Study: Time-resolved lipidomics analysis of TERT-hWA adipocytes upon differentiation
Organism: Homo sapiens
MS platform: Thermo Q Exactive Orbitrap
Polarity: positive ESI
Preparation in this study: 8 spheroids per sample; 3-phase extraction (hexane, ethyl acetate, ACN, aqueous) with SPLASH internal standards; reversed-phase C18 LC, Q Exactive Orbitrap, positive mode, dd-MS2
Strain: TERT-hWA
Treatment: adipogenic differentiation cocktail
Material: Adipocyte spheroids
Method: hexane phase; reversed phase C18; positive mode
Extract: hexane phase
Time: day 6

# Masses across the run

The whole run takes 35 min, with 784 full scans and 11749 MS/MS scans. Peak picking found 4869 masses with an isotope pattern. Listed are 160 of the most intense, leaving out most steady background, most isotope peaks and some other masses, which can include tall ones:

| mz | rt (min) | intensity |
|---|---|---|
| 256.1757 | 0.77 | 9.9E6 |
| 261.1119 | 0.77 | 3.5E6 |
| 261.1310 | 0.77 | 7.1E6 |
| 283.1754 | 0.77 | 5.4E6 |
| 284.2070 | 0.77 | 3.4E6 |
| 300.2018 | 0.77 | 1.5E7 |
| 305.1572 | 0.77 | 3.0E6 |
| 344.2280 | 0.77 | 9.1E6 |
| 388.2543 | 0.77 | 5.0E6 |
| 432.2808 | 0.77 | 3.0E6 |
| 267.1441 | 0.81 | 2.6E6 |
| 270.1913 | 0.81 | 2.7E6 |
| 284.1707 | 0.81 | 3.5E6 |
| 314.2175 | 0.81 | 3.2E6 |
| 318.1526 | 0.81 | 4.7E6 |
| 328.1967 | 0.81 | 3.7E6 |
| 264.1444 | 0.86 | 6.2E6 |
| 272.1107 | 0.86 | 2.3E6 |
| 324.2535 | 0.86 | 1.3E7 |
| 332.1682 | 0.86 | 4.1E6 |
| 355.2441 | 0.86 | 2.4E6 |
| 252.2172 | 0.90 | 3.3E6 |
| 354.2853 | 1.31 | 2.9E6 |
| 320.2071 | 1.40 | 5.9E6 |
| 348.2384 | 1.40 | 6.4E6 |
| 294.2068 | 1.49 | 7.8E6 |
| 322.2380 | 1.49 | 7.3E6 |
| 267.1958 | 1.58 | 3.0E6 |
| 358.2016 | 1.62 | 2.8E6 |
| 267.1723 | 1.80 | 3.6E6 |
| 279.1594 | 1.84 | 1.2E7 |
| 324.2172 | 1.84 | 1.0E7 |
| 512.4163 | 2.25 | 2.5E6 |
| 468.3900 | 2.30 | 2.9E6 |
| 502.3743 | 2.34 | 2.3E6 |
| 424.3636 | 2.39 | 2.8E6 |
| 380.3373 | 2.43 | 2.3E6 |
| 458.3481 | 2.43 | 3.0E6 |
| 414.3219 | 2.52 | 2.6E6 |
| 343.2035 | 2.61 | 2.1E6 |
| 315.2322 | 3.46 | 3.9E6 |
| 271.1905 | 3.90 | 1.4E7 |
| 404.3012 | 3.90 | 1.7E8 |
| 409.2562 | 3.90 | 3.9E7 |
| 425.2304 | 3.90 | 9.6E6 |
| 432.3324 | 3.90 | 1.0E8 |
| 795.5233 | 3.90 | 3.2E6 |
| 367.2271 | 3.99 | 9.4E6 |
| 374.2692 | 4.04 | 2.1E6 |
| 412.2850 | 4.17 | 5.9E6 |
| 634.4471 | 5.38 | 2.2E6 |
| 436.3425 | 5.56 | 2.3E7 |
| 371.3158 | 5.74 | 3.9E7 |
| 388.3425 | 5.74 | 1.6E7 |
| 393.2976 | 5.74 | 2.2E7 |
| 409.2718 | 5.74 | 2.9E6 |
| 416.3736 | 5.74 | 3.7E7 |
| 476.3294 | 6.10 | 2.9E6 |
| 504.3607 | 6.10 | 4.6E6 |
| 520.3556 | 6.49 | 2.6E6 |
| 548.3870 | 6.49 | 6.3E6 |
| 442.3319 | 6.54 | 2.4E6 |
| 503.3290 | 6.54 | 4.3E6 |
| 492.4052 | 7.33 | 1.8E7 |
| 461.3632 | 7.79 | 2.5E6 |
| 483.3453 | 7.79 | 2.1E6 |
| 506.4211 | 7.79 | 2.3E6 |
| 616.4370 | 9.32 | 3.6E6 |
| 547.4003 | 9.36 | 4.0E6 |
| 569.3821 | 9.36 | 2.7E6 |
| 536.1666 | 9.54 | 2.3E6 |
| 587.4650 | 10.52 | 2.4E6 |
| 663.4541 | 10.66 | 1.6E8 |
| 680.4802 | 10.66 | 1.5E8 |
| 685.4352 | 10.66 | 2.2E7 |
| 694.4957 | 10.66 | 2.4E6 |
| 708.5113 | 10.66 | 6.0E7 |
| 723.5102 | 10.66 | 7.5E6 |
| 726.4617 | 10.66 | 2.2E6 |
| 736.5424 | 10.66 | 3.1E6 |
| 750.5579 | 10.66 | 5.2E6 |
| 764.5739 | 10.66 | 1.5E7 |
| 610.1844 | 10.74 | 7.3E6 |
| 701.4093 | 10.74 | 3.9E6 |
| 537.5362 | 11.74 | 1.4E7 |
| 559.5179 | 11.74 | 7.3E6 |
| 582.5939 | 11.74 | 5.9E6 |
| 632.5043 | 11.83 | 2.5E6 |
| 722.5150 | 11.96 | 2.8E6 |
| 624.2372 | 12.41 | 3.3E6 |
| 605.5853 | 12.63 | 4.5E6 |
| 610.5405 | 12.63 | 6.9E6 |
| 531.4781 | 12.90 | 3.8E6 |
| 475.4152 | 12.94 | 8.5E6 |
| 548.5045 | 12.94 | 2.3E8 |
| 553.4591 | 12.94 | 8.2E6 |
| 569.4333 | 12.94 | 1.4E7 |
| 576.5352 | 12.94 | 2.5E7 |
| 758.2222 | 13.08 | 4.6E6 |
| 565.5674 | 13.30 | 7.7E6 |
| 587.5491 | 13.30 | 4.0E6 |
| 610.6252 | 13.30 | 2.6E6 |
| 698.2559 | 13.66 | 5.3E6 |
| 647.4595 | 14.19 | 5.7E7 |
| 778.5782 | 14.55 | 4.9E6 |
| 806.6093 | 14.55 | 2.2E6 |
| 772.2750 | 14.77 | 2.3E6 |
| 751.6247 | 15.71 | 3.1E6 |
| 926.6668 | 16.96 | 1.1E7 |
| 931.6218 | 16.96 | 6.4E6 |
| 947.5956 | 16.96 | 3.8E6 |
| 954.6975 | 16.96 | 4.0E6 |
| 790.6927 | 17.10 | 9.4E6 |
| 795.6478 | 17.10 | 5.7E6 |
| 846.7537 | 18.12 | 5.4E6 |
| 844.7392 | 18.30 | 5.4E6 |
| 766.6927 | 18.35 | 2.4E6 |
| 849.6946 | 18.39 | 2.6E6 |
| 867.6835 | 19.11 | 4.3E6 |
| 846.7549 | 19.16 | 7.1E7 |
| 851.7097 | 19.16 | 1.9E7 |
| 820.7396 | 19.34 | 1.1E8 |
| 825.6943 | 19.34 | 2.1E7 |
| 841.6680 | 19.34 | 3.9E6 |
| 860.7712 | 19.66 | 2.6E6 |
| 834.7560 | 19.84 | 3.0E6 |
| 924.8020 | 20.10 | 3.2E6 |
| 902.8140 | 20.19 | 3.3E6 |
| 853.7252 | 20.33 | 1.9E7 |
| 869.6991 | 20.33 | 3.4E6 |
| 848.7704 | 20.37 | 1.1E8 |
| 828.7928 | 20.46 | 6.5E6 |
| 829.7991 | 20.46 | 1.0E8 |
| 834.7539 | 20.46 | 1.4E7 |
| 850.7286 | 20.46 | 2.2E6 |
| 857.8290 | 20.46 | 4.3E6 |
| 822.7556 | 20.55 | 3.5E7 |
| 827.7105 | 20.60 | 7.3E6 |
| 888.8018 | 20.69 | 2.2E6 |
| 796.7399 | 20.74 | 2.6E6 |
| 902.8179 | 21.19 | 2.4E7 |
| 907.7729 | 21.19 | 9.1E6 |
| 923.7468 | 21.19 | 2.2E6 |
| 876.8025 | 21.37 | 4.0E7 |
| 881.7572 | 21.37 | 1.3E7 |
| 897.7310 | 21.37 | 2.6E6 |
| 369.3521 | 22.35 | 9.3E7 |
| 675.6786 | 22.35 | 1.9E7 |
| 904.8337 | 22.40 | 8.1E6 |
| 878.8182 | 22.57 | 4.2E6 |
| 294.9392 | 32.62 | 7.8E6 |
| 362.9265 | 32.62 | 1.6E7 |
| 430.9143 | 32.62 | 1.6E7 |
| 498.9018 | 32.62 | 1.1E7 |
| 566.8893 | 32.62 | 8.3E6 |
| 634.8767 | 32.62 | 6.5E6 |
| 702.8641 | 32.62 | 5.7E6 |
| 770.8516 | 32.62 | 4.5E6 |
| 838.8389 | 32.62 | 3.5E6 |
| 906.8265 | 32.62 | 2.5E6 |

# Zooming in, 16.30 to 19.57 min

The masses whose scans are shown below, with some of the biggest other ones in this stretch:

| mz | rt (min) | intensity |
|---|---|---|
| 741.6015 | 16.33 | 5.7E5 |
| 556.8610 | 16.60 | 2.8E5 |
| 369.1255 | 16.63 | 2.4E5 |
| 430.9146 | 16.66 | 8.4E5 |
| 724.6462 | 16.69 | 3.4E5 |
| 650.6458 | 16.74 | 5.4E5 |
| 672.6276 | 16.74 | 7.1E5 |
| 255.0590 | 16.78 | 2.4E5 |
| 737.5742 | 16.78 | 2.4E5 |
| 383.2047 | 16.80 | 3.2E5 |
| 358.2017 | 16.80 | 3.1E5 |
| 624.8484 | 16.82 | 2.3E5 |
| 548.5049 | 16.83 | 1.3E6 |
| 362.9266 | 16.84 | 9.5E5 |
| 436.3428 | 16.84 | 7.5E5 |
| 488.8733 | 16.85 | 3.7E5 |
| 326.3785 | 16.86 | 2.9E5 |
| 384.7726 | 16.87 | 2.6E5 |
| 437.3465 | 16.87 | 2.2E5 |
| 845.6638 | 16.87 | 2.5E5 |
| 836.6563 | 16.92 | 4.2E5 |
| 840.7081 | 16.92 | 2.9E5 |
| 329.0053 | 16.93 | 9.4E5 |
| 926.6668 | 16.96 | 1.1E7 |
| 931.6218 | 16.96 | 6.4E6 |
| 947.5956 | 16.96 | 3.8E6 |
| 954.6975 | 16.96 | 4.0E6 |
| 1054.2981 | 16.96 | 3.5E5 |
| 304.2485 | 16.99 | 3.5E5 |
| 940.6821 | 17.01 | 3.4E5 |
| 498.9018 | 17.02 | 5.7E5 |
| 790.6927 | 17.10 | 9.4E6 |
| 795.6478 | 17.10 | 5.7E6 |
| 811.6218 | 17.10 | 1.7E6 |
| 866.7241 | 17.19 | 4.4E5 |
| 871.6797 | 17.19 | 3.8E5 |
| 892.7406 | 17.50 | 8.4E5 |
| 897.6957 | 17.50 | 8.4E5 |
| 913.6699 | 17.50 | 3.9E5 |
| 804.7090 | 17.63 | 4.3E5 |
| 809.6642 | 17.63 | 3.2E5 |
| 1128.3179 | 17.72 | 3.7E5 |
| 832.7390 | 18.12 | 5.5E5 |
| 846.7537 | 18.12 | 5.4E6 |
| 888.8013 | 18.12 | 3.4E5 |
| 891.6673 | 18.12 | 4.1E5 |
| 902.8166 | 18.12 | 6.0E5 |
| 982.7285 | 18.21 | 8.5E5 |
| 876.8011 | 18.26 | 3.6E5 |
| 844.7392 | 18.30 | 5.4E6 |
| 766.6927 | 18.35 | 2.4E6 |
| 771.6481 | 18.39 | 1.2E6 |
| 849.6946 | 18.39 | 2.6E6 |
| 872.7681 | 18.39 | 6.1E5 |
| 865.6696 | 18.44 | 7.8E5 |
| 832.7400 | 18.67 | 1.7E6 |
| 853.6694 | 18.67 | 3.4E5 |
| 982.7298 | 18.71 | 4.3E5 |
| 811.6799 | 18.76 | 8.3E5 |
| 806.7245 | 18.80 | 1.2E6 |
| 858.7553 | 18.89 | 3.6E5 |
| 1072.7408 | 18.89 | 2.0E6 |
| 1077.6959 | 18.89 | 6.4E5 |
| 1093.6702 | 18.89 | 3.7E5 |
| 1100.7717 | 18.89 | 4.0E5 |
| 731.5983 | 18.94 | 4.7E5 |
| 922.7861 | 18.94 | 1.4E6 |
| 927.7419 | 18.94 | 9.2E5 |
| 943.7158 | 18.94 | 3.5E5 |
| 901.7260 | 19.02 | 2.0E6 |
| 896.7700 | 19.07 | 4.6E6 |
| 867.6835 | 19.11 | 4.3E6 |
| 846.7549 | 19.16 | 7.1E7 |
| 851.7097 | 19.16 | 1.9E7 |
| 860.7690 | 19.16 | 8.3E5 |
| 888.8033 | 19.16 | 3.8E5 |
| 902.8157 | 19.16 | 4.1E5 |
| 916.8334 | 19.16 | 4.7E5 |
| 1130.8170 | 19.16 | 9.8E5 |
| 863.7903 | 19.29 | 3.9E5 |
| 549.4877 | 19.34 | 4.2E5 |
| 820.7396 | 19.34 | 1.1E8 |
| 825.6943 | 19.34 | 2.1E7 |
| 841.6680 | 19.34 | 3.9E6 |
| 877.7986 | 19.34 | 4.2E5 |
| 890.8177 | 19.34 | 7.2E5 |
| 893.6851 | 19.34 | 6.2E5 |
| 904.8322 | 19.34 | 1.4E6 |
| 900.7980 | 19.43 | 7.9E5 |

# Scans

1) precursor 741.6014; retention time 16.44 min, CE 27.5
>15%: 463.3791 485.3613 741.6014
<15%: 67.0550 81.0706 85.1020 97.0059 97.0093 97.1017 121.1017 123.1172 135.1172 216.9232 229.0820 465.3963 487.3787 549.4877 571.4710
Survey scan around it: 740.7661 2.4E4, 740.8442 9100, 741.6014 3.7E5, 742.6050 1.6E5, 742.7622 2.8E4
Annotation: Best ion formula, uncertain: C45H82NaO6+.
Annotated peaks:
- m/z 741.6014 precursor
- m/z 571.4710 C35H64NaO4+
- m/z 549.4877 C33H66NaO4+
- m/z 487.3787 C29H52NaO4+
- m/z 485.3613 C29H50NaO4+
- m/z 465.3963 C29H53O4+
- m/z 135.1172 C10H15+
- m/z 123.1172 C9H15+
- m/z 121.1017 C9H13+
- m/z 97.1017 C7H13+
- m/z 85.1020 C6H13+
- m/z 81.0706 C6H9+
- m/z 67.0550 C5H7+

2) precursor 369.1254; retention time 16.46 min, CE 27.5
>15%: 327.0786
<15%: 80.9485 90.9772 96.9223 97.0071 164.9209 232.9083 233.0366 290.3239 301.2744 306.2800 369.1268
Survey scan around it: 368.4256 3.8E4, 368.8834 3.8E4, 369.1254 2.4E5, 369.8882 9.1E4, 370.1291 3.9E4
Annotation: Tentatively 2-Isopropylphenyl diphenyl phosphate, CC(C)c1ccccc1OP(=O)(Oc1ccccc1)Oc1ccccc1 (C21H21O4P, [M+H]+). Class: Organic phosphoric acids and derivatives.
Annotated peaks:
- m/z 369.1268 precursor
- m/z 327.0786 C18H16O4P+ loss of C3H6
Structure candidates for C21H21O4P [M+H]+, most likely first:
- 2-Isopropylphenyl diphenyl phosphate, CC(C)c1ccccc1OP(=O)(Oc1ccccc1)Oc1ccccc1, p=56%
- diphenyl (4-propan-2-ylphenyl) phosphate, CC(C)c1ccc(OP(=O)(Oc2ccccc2)Oc2ccccc2)cc1, p=16%
- other, p=28%

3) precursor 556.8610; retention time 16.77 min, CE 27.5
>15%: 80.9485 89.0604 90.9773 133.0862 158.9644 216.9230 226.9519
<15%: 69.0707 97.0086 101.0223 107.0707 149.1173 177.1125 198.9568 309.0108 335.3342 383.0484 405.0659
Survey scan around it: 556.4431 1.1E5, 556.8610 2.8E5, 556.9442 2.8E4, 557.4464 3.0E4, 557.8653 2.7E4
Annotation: Likely inorganic or metal-containing ion.

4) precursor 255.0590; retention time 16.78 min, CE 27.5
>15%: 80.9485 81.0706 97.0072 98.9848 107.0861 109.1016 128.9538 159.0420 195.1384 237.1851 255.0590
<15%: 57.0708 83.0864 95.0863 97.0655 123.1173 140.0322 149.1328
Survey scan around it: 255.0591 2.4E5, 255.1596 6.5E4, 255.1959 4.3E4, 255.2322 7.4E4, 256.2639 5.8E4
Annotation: Unassigned. The spectrum may be mixed.

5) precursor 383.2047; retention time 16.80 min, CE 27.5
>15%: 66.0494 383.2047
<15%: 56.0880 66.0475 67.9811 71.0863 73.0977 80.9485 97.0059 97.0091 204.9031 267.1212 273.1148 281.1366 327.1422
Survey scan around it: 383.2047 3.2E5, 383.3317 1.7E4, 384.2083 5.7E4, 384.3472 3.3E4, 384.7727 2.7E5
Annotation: Ion formula C18H32NaO7+; adduct and structure open. Class: Carboxylic acids and derivatives. A better scan would help confirm this.
Annotated peaks:
- m/z 383.2047 precursor
- m/z 327.1422 C14H24NaO7+ loss of C4H8
- m/z 281.1366 C13H22NaO5+
- m/z 267.1212 C12H20NaO5+
- m/z 71.0863 C5H11+

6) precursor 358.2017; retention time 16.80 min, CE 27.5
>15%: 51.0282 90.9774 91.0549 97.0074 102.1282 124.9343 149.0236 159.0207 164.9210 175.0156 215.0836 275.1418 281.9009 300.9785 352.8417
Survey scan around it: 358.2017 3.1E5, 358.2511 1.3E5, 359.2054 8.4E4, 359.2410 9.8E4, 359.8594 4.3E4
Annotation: Best ion formula, uncertain: C21H28NO4+. A better scan would help confirm this. Some main peaks are unassigned, so the spectrum may be mixed.

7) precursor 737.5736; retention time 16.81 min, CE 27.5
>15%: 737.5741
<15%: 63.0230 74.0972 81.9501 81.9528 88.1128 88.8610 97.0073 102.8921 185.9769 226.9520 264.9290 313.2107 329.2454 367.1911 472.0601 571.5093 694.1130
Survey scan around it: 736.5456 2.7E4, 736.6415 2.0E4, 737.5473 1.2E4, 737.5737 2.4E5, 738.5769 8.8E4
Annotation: Low-mass fragments fit 88.1128 C5H14N+, 74.0972 C4H12N+, 63.0230 C5H3+.

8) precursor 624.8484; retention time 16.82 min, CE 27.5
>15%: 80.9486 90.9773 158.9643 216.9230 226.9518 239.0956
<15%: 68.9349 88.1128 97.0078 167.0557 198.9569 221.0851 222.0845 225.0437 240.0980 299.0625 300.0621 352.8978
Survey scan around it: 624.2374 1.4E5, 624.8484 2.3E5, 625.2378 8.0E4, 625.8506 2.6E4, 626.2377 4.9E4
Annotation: Likely inorganic or metal-containing ion.

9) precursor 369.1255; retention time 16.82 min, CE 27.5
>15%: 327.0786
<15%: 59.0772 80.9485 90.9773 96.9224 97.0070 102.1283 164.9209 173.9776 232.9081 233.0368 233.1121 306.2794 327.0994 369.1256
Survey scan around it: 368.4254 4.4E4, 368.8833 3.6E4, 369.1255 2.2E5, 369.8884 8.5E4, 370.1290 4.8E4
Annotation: Ion C21H22O4P+, likely [M+H]+ of C21H21O4P; structure open. Class: Organic phosphoric acids and derivatives. A better scan would help confirm this.
Annotated peaks:
- m/z 369.1256 precursor
- m/z 327.0786 C18H16O4P+ loss of C3H6
Structure candidates for C21H21O4P [M+H]+, most likely first:
- 2-Isopropylphenyl diphenyl phosphate, CC(C)c1ccccc1OP(=O)(Oc1ccccc1)Oc1ccccc1, p=22%
- diphenyl (4-propan-2-ylphenyl) phosphate, CC(C)c1ccc(OP(=O)(Oc2ccccc2)Oc2ccccc2)cc1, p=6%
- other, p=72%

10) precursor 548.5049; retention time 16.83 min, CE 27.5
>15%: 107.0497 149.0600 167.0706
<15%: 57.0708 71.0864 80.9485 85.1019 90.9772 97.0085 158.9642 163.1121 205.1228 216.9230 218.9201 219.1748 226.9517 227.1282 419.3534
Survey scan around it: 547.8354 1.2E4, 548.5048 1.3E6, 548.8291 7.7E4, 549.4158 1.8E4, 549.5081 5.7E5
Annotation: Likely Irganox 1076, CCCCCCCCCCCCCCCCCCOC(=O)CCc1cc(C(C)(C)C)c(O)c(C(C)(C)C)c1 or a close isomer (C35H62O3, [M+NH4]+).
Annotated peaks:
- m/z 205.1228 C13H17O2+
- m/z 167.0706 C9H11O3+
- m/z 163.1121 C11H15O+
- m/z 149.0600 C9H9O2+
- m/z 107.0497 C7H7O+
- m/z 71.0864 C5H11+
- m/z 57.0708 C4H9+

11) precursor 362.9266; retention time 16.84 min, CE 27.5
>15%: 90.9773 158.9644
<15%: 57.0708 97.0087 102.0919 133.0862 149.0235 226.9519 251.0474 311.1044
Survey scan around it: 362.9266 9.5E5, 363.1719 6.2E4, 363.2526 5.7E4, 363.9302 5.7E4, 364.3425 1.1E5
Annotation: Likely salt cluster ion.

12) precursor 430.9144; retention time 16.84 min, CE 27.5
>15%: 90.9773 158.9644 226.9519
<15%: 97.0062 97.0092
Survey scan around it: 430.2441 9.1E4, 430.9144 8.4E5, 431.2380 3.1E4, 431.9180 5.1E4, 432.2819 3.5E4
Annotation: Likely salt cluster ion.

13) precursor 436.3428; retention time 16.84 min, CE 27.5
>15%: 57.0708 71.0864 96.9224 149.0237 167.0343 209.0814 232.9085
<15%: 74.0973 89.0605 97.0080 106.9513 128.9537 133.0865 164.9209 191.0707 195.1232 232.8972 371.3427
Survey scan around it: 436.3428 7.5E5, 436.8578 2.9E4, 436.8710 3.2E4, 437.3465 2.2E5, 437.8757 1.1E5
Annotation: [M+NH4]+ of C26H42O4; a weak lead is Diisononyl phthalate, CC(C)CCCCCCOC(=O)c1ccccc1C(=O)OCCCCCCC(C)C or something close to it. Class: Benzene and substituted derivatives.
Annotated peaks:
- m/z 209.0814 C11H13O4+
- m/z 191.0707 C11H11O3+
- m/z 167.0343 C8H7O4+
- m/z 149.0237 C8H5O3+
- m/z 71.0864 C5H11+
- m/z 57.0708 C4H9+
Structure candidates for C26H42O4 [M+NH4]+, most likely first:
- Diisononyl phthalate, CC(C)CCCCCCOC(=O)c1ccccc1C(=O)OCCCCCCC(C)C, p=26%
- 3-O-pentadecyl 1-O-propyl benzene-1,3-dicarboxylate, CCCCCCCCCCCCCCCOC(=O)c1cccc(C(=O)OCCC)c1, p=3%
- Dinonyl phthalate, CCCCCCCCCOC(=O)c1ccccc1C(=O)OCCCCCCCCC, p=3%
- Octyl decyl phthalate, CCCCCCCCCCOC(=O)c1ccccc1C(=O)OCCCCCCCC, p=3%
- other, p=65%

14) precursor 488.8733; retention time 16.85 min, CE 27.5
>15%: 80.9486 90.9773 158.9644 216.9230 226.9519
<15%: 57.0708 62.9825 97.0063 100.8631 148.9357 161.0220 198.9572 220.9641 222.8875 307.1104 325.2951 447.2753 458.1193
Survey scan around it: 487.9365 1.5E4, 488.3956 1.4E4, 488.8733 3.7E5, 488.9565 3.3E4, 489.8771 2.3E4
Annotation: Likely inorganic or metal-containing ion.

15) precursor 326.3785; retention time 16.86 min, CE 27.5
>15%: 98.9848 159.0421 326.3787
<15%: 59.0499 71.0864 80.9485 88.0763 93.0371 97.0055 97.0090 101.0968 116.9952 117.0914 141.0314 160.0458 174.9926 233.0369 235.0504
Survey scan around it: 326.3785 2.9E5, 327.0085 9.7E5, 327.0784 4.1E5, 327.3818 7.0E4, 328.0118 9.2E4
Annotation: Best ion formula, uncertain: C22H48N+. Some main peaks are unassigned, so the spectrum may be mixed.

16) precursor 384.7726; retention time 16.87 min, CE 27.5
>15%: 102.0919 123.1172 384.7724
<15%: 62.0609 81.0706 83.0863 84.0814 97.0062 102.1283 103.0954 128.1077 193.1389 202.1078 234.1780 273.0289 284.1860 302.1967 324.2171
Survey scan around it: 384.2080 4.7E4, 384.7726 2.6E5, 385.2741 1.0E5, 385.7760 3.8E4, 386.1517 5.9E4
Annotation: Low-mass fragments fit 123.1172 C9H15+, 102.0919 C5H12NO+, 81.0706 C6H9+.

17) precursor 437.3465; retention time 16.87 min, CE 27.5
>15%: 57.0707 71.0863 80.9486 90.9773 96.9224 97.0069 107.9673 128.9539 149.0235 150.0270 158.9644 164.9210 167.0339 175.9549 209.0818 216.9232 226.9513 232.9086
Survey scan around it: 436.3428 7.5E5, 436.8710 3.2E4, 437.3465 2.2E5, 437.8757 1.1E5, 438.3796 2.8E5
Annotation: Ion formula C26H46NO4+; adduct and structure open. The selected precursor is its M+1 isotope peak.

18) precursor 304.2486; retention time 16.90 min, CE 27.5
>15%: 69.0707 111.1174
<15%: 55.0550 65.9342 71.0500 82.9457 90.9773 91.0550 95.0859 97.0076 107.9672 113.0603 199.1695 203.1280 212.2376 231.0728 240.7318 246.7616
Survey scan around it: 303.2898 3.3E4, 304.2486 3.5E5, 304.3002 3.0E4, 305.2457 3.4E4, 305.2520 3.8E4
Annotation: Likely 2,2,4-Trimethyl-1,3-pentadienol diisobutyrate, CC(C)C(=O)OCC(C)(C)C(OC(=O)C(C)C)C(C)C (C16H30O4, [M+NH4]+). Class: Carboxylic acids and derivatives.
Annotated peaks:
- m/z 199.1695 C12H23O2+
- m/z 111.1174 C8H15+
- m/z 69.0707 C5H9+
Structure candidates for C16H30O4 [M+NH4]+, most likely first:
- 2,2,4-Trimethyl-1,3-pentadienol diisobutyrate, CC(C)C(=O)OCC(C)(C)C(OC(=O)C(C)C)C(C)C, p=87%
- (3-butanoyloxy-2,2,4-trimethylpentyl) butanoate, CCCC(=O)OCC(C)(C)C(OC(=O)CCC)C(C)C, p=4%
- other, p=9%

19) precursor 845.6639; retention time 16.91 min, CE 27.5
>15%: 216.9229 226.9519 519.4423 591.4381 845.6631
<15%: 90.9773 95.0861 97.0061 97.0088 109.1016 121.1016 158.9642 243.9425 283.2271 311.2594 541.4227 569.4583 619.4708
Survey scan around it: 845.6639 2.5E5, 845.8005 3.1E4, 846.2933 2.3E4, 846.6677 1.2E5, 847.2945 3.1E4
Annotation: Ion formula C53H90NaO6+; adduct and structure open.

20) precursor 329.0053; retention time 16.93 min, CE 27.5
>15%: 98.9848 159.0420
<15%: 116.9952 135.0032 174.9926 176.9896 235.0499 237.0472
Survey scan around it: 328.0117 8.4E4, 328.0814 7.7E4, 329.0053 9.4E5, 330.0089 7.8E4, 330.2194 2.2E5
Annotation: Best ion formula, uncertain: C9H19Cl3O4P+. The selected precursor is its M+2 isotope peak.

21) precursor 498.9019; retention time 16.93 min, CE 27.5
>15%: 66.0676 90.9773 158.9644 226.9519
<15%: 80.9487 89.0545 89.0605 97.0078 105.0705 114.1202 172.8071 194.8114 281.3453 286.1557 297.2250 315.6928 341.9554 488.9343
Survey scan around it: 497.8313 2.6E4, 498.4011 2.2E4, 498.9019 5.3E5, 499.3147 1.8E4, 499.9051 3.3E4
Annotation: Likely salt cluster ion.

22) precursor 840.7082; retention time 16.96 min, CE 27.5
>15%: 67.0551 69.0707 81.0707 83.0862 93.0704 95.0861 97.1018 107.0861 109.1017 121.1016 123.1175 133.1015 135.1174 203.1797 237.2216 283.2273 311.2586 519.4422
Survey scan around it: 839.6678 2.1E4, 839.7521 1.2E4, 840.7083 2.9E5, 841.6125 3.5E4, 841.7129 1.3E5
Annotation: triacylglycerol; TG 50:6; C53H90O6; [M+NH4]+.
Annotated peaks:
- m/z 519.4422 C33H59O4+
- m/z 311.2586 C19H35O3+
- m/z 283.2273 C17H31O3+
- m/z 237.2216 C16H29O+
- m/z 203.1797 C15H23+
- m/z 135.1174 C10H15+
- m/z 133.1015 C10H13+
- m/z 123.1175 C9H15+
- m/z 121.1016 C9H13+
- m/z 109.1017 C8H13+
- m/z 107.0861 C8H11+
- m/z 97.1018 C7H13+
- m/z 95.0861 C7H11+
- m/z 93.0704 C7H9+
- m/z 83.0862 C6H11+
- m/z 81.0707 C6H9+
- m/z 69.0707 C5H9+
- m/z 67.0551 C5H7+

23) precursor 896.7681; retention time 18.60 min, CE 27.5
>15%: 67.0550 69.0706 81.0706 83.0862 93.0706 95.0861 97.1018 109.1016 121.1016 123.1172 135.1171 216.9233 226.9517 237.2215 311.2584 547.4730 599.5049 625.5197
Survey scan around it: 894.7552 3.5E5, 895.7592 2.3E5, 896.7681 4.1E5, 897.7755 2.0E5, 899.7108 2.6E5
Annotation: triacylglycerol; TG 54:6; C57H98O6; [M+NH4]+.
Annotated peaks:
- m/z 599.5049 C39H67O4+
- m/z 547.4730 C35H63O4+
- m/z 237.2215 C16H29O+
- m/z 135.1171 C10H15+
- m/z 123.1172 C9H15+
- m/z 121.1016 C9H13+
- m/z 109.1016 C8H13+
- m/z 97.1018 C7H13+
- m/z 95.0861 C7H11+
- m/z 93.0706 C7H9+
- m/z 83.0862 C6H11+
- m/z 81.0706 C6H9+
- m/z 69.0706 C5H9+
- m/z 67.0550 C5H7+

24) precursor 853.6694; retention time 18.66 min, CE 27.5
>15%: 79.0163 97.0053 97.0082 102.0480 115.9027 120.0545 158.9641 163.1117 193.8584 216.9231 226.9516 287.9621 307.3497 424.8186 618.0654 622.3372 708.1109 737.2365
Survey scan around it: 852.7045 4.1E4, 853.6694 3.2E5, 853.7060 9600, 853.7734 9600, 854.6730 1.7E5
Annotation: Ion formula C52H94KO6+; adduct and structure open. This ion alone may not settle the call. Some main peaks are unassigned, so the spectrum may be mixed.

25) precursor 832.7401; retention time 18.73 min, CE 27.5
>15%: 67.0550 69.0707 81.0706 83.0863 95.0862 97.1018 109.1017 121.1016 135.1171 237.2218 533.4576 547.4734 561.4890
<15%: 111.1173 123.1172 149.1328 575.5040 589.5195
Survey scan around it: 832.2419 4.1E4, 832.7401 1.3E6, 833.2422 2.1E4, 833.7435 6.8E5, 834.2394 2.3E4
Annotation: Lipid: TG 49:3 (C52H94O6, [M+NH4]+).
Annotated peaks:
- m/z 561.4890 C36H65O4+
- m/z 547.4734 C35H63O4+
- m/z 533.4576 C34H61O4+
- m/z 237.2218 C16H29O+
- m/z 149.1328 C11H17+
- m/z 135.1171 C10H15+
- m/z 123.1172 C9H15+
- m/z 121.1016 C9H13+
- m/z 111.1173 C8H15+
- m/z 109.1017 C8H13+
- m/z 97.1018 C7H13+
- m/z 95.0862 C7H11+
- m/z 83.0863 C6H11+
- m/z 81.0706 C6H9+
- m/z 69.0707 C5H9+
- m/z 67.0550 C5H7+

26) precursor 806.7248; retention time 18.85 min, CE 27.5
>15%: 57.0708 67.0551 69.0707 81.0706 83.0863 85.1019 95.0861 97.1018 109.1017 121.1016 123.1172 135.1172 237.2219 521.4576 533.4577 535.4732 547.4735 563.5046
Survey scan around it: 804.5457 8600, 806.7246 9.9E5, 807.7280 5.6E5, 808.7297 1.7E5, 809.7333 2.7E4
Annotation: triacylglycerol; TG 47:2; C50H92O6; [M+NH4]+. Only the total of carbons and double bonds is known.
Annotated peaks:
- m/z 563.5046 C36H67O4+
- m/z 547.4735 C35H63O4+
- m/z 535.4732 C34H63O4+
- m/z 533.4577 C34H61O4+
- m/z 521.4576 C33H61O4+
- m/z 237.2219 C16H29O+
- m/z 135.1172 C10H15+
- m/z 123.1172 C9H15+
- m/z 121.1016 C9H13+
- m/z 109.1017 C8H13+
- m/z 97.1018 C7H13+
- m/z 95.0861 C7H11+
- m/z 85.1019 C6H13+
- m/z 83.0863 C6H11+
- m/z 81.0706 C6H9+
- m/z 69.0707 C5H9+
- m/z 67.0551 C5H7+
- m/z 57.0708 C4H9+

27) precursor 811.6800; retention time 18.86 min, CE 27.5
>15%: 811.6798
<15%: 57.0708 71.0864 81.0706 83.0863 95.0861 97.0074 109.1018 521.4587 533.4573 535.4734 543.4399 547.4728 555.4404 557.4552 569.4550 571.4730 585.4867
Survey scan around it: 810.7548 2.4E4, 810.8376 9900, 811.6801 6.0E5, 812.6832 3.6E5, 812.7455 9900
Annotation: Elutes with scan 26, and the two masses fit one molecule, C50H92O6, as [M+NH4]+ there and [M+Na]+ here. That would make the ion C50H92NaO6+.
Annotated peaks:
- m/z 811.6798 precursor
- m/z 585.4867 C36H66NaO4+
- m/z 569.4550 C35H62NaO4+
- m/z 557.4552 C34H62NaO4+
- m/z 555.4404 C34H60NaO4+
- m/z 543.4399 C33H60NaO4+
- m/z 521.4587 C33H61O4+
- m/z 109.1018 C8H13+
- m/z 95.0861 C7H11+
- m/z 83.0863 C6H11+
- m/z 81.0706 C6H9+
- m/z 71.0864 C5H11+
- m/z 57.0708 C4H9+

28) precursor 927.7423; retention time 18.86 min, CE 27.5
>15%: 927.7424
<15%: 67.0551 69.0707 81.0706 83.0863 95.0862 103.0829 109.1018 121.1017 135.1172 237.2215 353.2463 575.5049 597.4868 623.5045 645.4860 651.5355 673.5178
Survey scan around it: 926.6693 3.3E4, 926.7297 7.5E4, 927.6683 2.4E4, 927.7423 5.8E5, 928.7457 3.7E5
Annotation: Ion formula C59H100NaO6+; adduct and structure open. Class: Glycerolipids.
Annotated peaks:
- m/z 927.7424 precursor
- m/z 673.5178 C43H70NaO4+
- m/z 597.4868 C37H66NaO4+
- m/z 353.2463 C22H34NaO2+
- m/z 237.2215 C16H29O+
- m/z 135.1172 C10H15+
- m/z 121.1017 C9H13+
- m/z 109.1018 C8H13+
- m/z 95.0862 C7H11+
- m/z 83.0863 C6H11+
- m/z 81.0706 C6H9+
- m/z 69.0707 C5H9+
- m/z 67.0551 C5H7+

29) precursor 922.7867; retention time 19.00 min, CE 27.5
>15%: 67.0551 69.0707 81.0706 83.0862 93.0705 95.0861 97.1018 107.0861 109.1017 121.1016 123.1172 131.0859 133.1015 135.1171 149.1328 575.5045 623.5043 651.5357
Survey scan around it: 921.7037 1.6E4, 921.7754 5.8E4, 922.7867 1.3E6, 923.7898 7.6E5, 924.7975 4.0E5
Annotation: Appears at about the same time as scan 28, and together they fit one molecule, C59H100O6, as [M+Na]+ there and [M+NH4]+ here. [M+NH4]+ of TG 56:7, C59H100O6 (rule-based lipid annotation).
Annotated peaks:
- m/z 651.5357 C43H71O4+
- m/z 623.5043 C41H67O4+
- m/z 575.5045 C37H67O4+
- m/z 149.1328 C11H17+
- m/z 135.1171 C10H15+
- m/z 133.1015 C10H13+
- m/z 131.0859 C10H11+
- m/z 123.1172 C9H15+
- m/z 121.1016 C9H13+
- m/z 109.1017 C8H13+
- m/z 107.0861 C8H11+
- m/z 97.1018 C7H13+
- m/z 95.0861 C7H11+
- m/z 93.0705 C7H9+
- m/z 83.0862 C6H11+
- m/z 81.0706 C6H9+
- m/z 69.0707 C5H9+
- m/z 67.0551 C5H7+

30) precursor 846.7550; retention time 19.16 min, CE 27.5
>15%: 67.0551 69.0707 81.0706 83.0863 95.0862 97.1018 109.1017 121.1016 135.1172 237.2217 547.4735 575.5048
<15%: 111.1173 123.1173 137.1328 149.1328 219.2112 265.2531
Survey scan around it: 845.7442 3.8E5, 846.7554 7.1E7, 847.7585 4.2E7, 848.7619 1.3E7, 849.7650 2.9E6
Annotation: Level 3: TG 50:3 | C53H96O6 | [M+NH4]+.
Annotated peaks:
- m/z 575.5048 C37H67O4+
- m/z 547.4735 C35H63O4+
- m/z 265.2531 C18H33O+
- m/z 237.2217 C16H29O+
- m/z 219.2112 C16H27+
- m/z 149.1328 C11H17+
- m/z 137.1328 C10H17+
- m/z 135.1172 C10H15+
- m/z 123.1173 C9H15+
- m/z 121.1016 C9H13+
- m/z 111.1173 C8H15+
- m/z 109.1017 C8H13+
- m/z 97.1018 C7H13+
- m/z 95.0862 C7H11+
- m/z 83.0863 C6H11+
- m/z 81.0706 C6H9+
- m/z 69.0707 C5H9+
- m/z 67.0551 C5H7+

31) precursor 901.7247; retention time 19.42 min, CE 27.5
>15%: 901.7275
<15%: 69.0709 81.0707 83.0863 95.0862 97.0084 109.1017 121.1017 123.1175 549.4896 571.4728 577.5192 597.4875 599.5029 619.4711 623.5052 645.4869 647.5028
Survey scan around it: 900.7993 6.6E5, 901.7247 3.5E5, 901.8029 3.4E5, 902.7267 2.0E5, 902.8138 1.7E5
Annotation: This mass peaks at the same time as that of scan 23, and together they fit one molecule, C57H98O6, as [M+NH4]+ there and [M+Na]+ here. The ion is then C57H98NaO6+.
Annotated peaks:
- m/z 901.7275 precursor
- m/z 647.5028 C41H68NaO4+
- m/z 645.4869 C41H66NaO4+
- m/z 619.4711 C39H64NaO4+
- m/z 599.5029 C37H68NaO4+
- m/z 597.4875 C37H66NaO4+
- m/z 577.5192 C35H70NaO4+
- m/z 123.1175 C9H15+
- m/z 121.1017 C9H13+
- m/z 109.1017 C8H13+
- m/z 95.0862 C7H11+
- m/z 83.0863 C6H11+
- m/z 81.0707 C6H9+
- m/z 69.0709 C5H9+

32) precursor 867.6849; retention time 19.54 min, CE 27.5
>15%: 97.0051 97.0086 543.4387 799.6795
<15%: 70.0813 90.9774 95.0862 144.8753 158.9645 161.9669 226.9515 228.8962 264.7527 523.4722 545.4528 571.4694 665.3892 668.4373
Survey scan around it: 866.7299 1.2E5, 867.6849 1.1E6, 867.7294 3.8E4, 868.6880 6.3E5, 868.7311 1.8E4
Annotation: This mass peaks at the same time as that of scan 30, and together they fit one molecule, C53H96O6, as [M+NH4]+ there and [M+K]+ here. So this ion is probably C53H96KO6+.

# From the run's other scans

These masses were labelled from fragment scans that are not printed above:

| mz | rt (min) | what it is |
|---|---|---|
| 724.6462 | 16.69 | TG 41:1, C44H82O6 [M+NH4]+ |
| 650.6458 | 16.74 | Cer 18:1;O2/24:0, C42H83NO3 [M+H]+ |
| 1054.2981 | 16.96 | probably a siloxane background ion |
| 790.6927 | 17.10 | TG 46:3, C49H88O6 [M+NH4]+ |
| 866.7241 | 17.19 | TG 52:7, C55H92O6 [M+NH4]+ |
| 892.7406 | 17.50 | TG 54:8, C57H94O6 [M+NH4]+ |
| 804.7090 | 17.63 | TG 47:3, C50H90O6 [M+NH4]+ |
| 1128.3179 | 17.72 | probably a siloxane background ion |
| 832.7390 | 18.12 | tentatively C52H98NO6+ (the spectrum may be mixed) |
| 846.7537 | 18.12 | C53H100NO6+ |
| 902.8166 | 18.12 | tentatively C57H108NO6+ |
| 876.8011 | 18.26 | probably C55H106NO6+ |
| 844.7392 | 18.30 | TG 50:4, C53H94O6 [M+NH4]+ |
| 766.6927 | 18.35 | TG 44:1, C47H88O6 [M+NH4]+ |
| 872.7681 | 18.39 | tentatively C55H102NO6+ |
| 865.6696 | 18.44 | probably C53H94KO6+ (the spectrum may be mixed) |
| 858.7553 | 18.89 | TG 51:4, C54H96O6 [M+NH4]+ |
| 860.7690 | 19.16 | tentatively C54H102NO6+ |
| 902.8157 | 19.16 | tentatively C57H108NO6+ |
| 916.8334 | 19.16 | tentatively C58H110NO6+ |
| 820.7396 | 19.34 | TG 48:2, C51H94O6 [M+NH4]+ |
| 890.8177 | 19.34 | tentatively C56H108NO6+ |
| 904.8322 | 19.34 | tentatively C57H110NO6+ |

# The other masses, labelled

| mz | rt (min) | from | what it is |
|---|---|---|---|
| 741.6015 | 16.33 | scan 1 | tentatively C45H82NaO6+ |
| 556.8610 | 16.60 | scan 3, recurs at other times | probably an inorganic or metal-containing ion (perhaps background, or a peak's tail) |
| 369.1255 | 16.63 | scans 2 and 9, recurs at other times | tentatively 2-Isopropylphenyl diphenyl phosphate, C21H21O4P [M+H]+, usually a lab contaminant (perhaps background, or a peak's tail) |
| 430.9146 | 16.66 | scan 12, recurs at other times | probably a salt cluster ion (perhaps background, or a peak's tail) |
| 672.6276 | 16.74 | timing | probably [M+Na]+ of the molecule that gives 650.6458 (Cer 18:1;O2/24:0) |
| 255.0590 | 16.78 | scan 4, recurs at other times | not assigned (perhaps background, or a peak's tail) |
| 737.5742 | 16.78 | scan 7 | not assigned |
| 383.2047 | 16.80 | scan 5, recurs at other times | probably C18H32NaO7+ (perhaps background, or a peak's tail) |
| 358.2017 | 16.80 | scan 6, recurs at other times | tentatively C21H28NO4+ (the spectrum may be mixed) (perhaps background, or a peak's tail) |
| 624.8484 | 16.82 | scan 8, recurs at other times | probably an inorganic or metal-containing ion (perhaps background, or a peak's tail) |
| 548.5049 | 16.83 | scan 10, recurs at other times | likely Irganox 1076 or an isomer, C35H62O3 [M+NH4]+, usually a lab contaminant (perhaps background, or a peak's tail) |
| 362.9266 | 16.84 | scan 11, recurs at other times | probably a salt cluster ion (perhaps background, or a peak's tail) |
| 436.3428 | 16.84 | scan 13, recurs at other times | tentatively Diisononyl phthalate or an isomer, C26H42O4 [M+NH4]+, usually a lab contaminant (perhaps background, or a peak's tail) |
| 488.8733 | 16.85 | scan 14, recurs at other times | probably an inorganic or metal-containing ion (perhaps background, or a peak's tail) |
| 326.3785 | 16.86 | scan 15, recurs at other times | tentatively C22H48N+ (the spectrum may be mixed) (perhaps background, or a peak's tail) |
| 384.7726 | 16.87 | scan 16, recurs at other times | not assigned (perhaps background, or a peak's tail) |
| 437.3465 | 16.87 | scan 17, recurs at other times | perhaps an isotope peak of C26H46NO4+ (perhaps background, or a peak's tail) |
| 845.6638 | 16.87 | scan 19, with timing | probably [M+Na]+ of the molecule that gives 840.7081 (TG 50:6) |
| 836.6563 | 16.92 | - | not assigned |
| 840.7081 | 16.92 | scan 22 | TG 50:6, C53H90O6 [M+NH4]+ |
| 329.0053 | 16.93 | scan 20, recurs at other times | perhaps an isotope peak of C9H19Cl3O4P+ (perhaps background, or a peak's tail) |
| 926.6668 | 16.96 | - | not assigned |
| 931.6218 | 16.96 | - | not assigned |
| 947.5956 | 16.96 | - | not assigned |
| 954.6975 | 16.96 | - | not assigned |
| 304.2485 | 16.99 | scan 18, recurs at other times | likely 2,2,4-Trimethyl-1,3-pentadienol diisobutyrate, C16H30O4 [M+NH4]+, usually a lab contaminant (perhaps background, or a peak's tail) |
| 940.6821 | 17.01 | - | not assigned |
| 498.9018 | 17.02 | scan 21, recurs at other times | probably a salt cluster ion (perhaps background, or a peak's tail) |
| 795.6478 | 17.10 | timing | probably [M+Na]+ of the molecule that gives 790.6927 (TG 46:3) |
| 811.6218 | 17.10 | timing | probably [M+K]+ of the molecule that gives 790.6927 (TG 46:3) |
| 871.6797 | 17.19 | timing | probably [M+Na]+ of the molecule that gives 866.7241 (TG 52:7) |
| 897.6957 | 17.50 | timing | probably [M+Na]+ of the molecule that gives 892.7406 (TG 54:8) |
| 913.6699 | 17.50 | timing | probably [M+K]+ of the molecule that gives 892.7406 (TG 54:8) |
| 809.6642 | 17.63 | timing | probably [M+Na]+ of the molecule that gives 804.7090 (TG 47:3) |
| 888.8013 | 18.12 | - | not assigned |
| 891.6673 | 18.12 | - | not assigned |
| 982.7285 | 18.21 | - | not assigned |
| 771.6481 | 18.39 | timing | probably [M+Na]+ of the molecule that gives 766.6927 (TG 44:1) |
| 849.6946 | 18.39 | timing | probably [M+Na]+ of the molecule that gives 844.7392 (TG 50:4) |
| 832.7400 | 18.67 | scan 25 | TG 49:3, C52H94O6 [M+NH4]+ |
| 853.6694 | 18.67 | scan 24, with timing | probably [M+K]+ of the molecule that gives 832.7400 (TG 49:3) |
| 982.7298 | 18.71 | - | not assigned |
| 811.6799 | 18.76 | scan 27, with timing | probably [M+Na]+ of the molecule that gives 806.7245 (TG 47:2) |
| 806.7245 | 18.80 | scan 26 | TG 47:2, C50H92O6 [M+NH4]+ |
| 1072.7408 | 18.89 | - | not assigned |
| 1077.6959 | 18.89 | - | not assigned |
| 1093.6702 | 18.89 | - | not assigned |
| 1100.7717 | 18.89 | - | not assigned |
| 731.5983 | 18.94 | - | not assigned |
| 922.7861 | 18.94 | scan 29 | TG 56:7, C59H100O6 [M+NH4]+ |
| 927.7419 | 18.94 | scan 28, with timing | probably [M+Na]+ of the molecule that gives 922.7861 (TG 56:7) |
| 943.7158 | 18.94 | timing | probably [M+K]+ of the molecule that gives 922.7861 (TG 56:7) |
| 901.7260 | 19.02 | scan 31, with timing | probably [M+Na]+ of the molecule that gives 896.7700 (TG 54:6) |
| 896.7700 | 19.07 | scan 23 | TG 54:6, C57H98O6 [M+NH4]+ |
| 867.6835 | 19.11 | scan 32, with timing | probably [M+K]+ of the molecule that gives 846.7549 (TG 50:3) |
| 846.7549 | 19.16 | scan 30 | TG 50:3, C53H96O6 [M+NH4]+ |
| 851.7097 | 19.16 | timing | probably [M+Na]+ of the molecule that gives 846.7549 (TG 50:3) |
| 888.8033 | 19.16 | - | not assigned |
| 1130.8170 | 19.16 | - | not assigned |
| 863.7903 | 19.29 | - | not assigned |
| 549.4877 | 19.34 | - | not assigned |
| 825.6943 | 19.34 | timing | probably [M+Na]+ of the molecule that gives 820.7396 (TG 48:2) |
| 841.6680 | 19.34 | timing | probably [M+K]+ of the molecule that gives 820.7396 (TG 48:2) |
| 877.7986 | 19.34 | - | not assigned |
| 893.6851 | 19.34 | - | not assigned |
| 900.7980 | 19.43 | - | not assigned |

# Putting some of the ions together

- At 16.74 min, 2 masses probably come from one molecule, Cer 18:1;O2/24:0 (C42H83NO3): 650.6458 [M+H]+ and 672.6276 [M+Na]+.
- At 16.92 min, 2 masses probably come from one molecule, TG 50:6 (C53H90O6): 840.7081 [M+NH4]+ and 845.6638 [M+Na]+.
- At 17.10 min, 3 masses probably come from one molecule, TG 46:3 (C49H88O6): 790.6927 [M+NH4]+, 795.6478 [M+Na]+ and 811.6218 [M+K]+.
- At 17.19 min, 2 masses probably come from one molecule, TG 52:7 (C55H92O6): 866.7241 [M+NH4]+ and 871.6797 [M+Na]+.
- At 17.50 min, 3 masses probably come from one molecule, TG 54:8 (C57H94O6): 892.7406 [M+NH4]+, 897.6957 [M+Na]+ and 913.6699 [M+K]+.
- At 17.63 min, 2 masses probably come from one molecule, TG 47:3 (C50H90O6): 804.7090 [M+NH4]+ and 809.6642 [M+Na]+.
- At 18.30 min, 2 masses probably come from one molecule, TG 50:4 (C53H94O6): 844.7392 [M+NH4]+ and 849.6946 [M+Na]+.
- At 18.35 min, 2 masses probably come from one molecule, TG 44:1 (C47H88O6): 766.6927 [M+NH4]+ and 771.6481 [M+Na]+.
- At 18.67 min, 2 masses probably come from one molecule, TG 49:3 (C52H94O6): 832.7400 [M+NH4]+ and 853.6694 [M+K]+.
- At 18.80 min, 2 masses probably come from one molecule, TG 47:2 (C50H92O6): 806.7245 [M+NH4]+ and 811.6799 [M+Na]+.
- At 18.94 min, 3 masses probably come from one molecule, TG 56:7 (C59H100O6): 922.7861 [M+NH4]+, 927.7419 [M+Na]+ and 943.7158 [M+K]+.
- At 19.07 min, 2 masses probably come from one molecule, TG 54:6 (C57H98O6): 896.7700 [M+NH4]+ and 901.7260 [M+Na]+.
- At 19.16 min, 3 masses probably come from one molecule, TG 50:3 (C53H96O6): 846.7549 [M+NH4]+, 851.7097 [M+Na]+ and 867.6835 [M+K]+.
- At 19.34 min, 3 masses probably come from one molecule, TG 48:2 (C51H94O6): 820.7396 [M+NH4]+, 825.6943 [M+Na]+ and 841.6680 [M+K]+.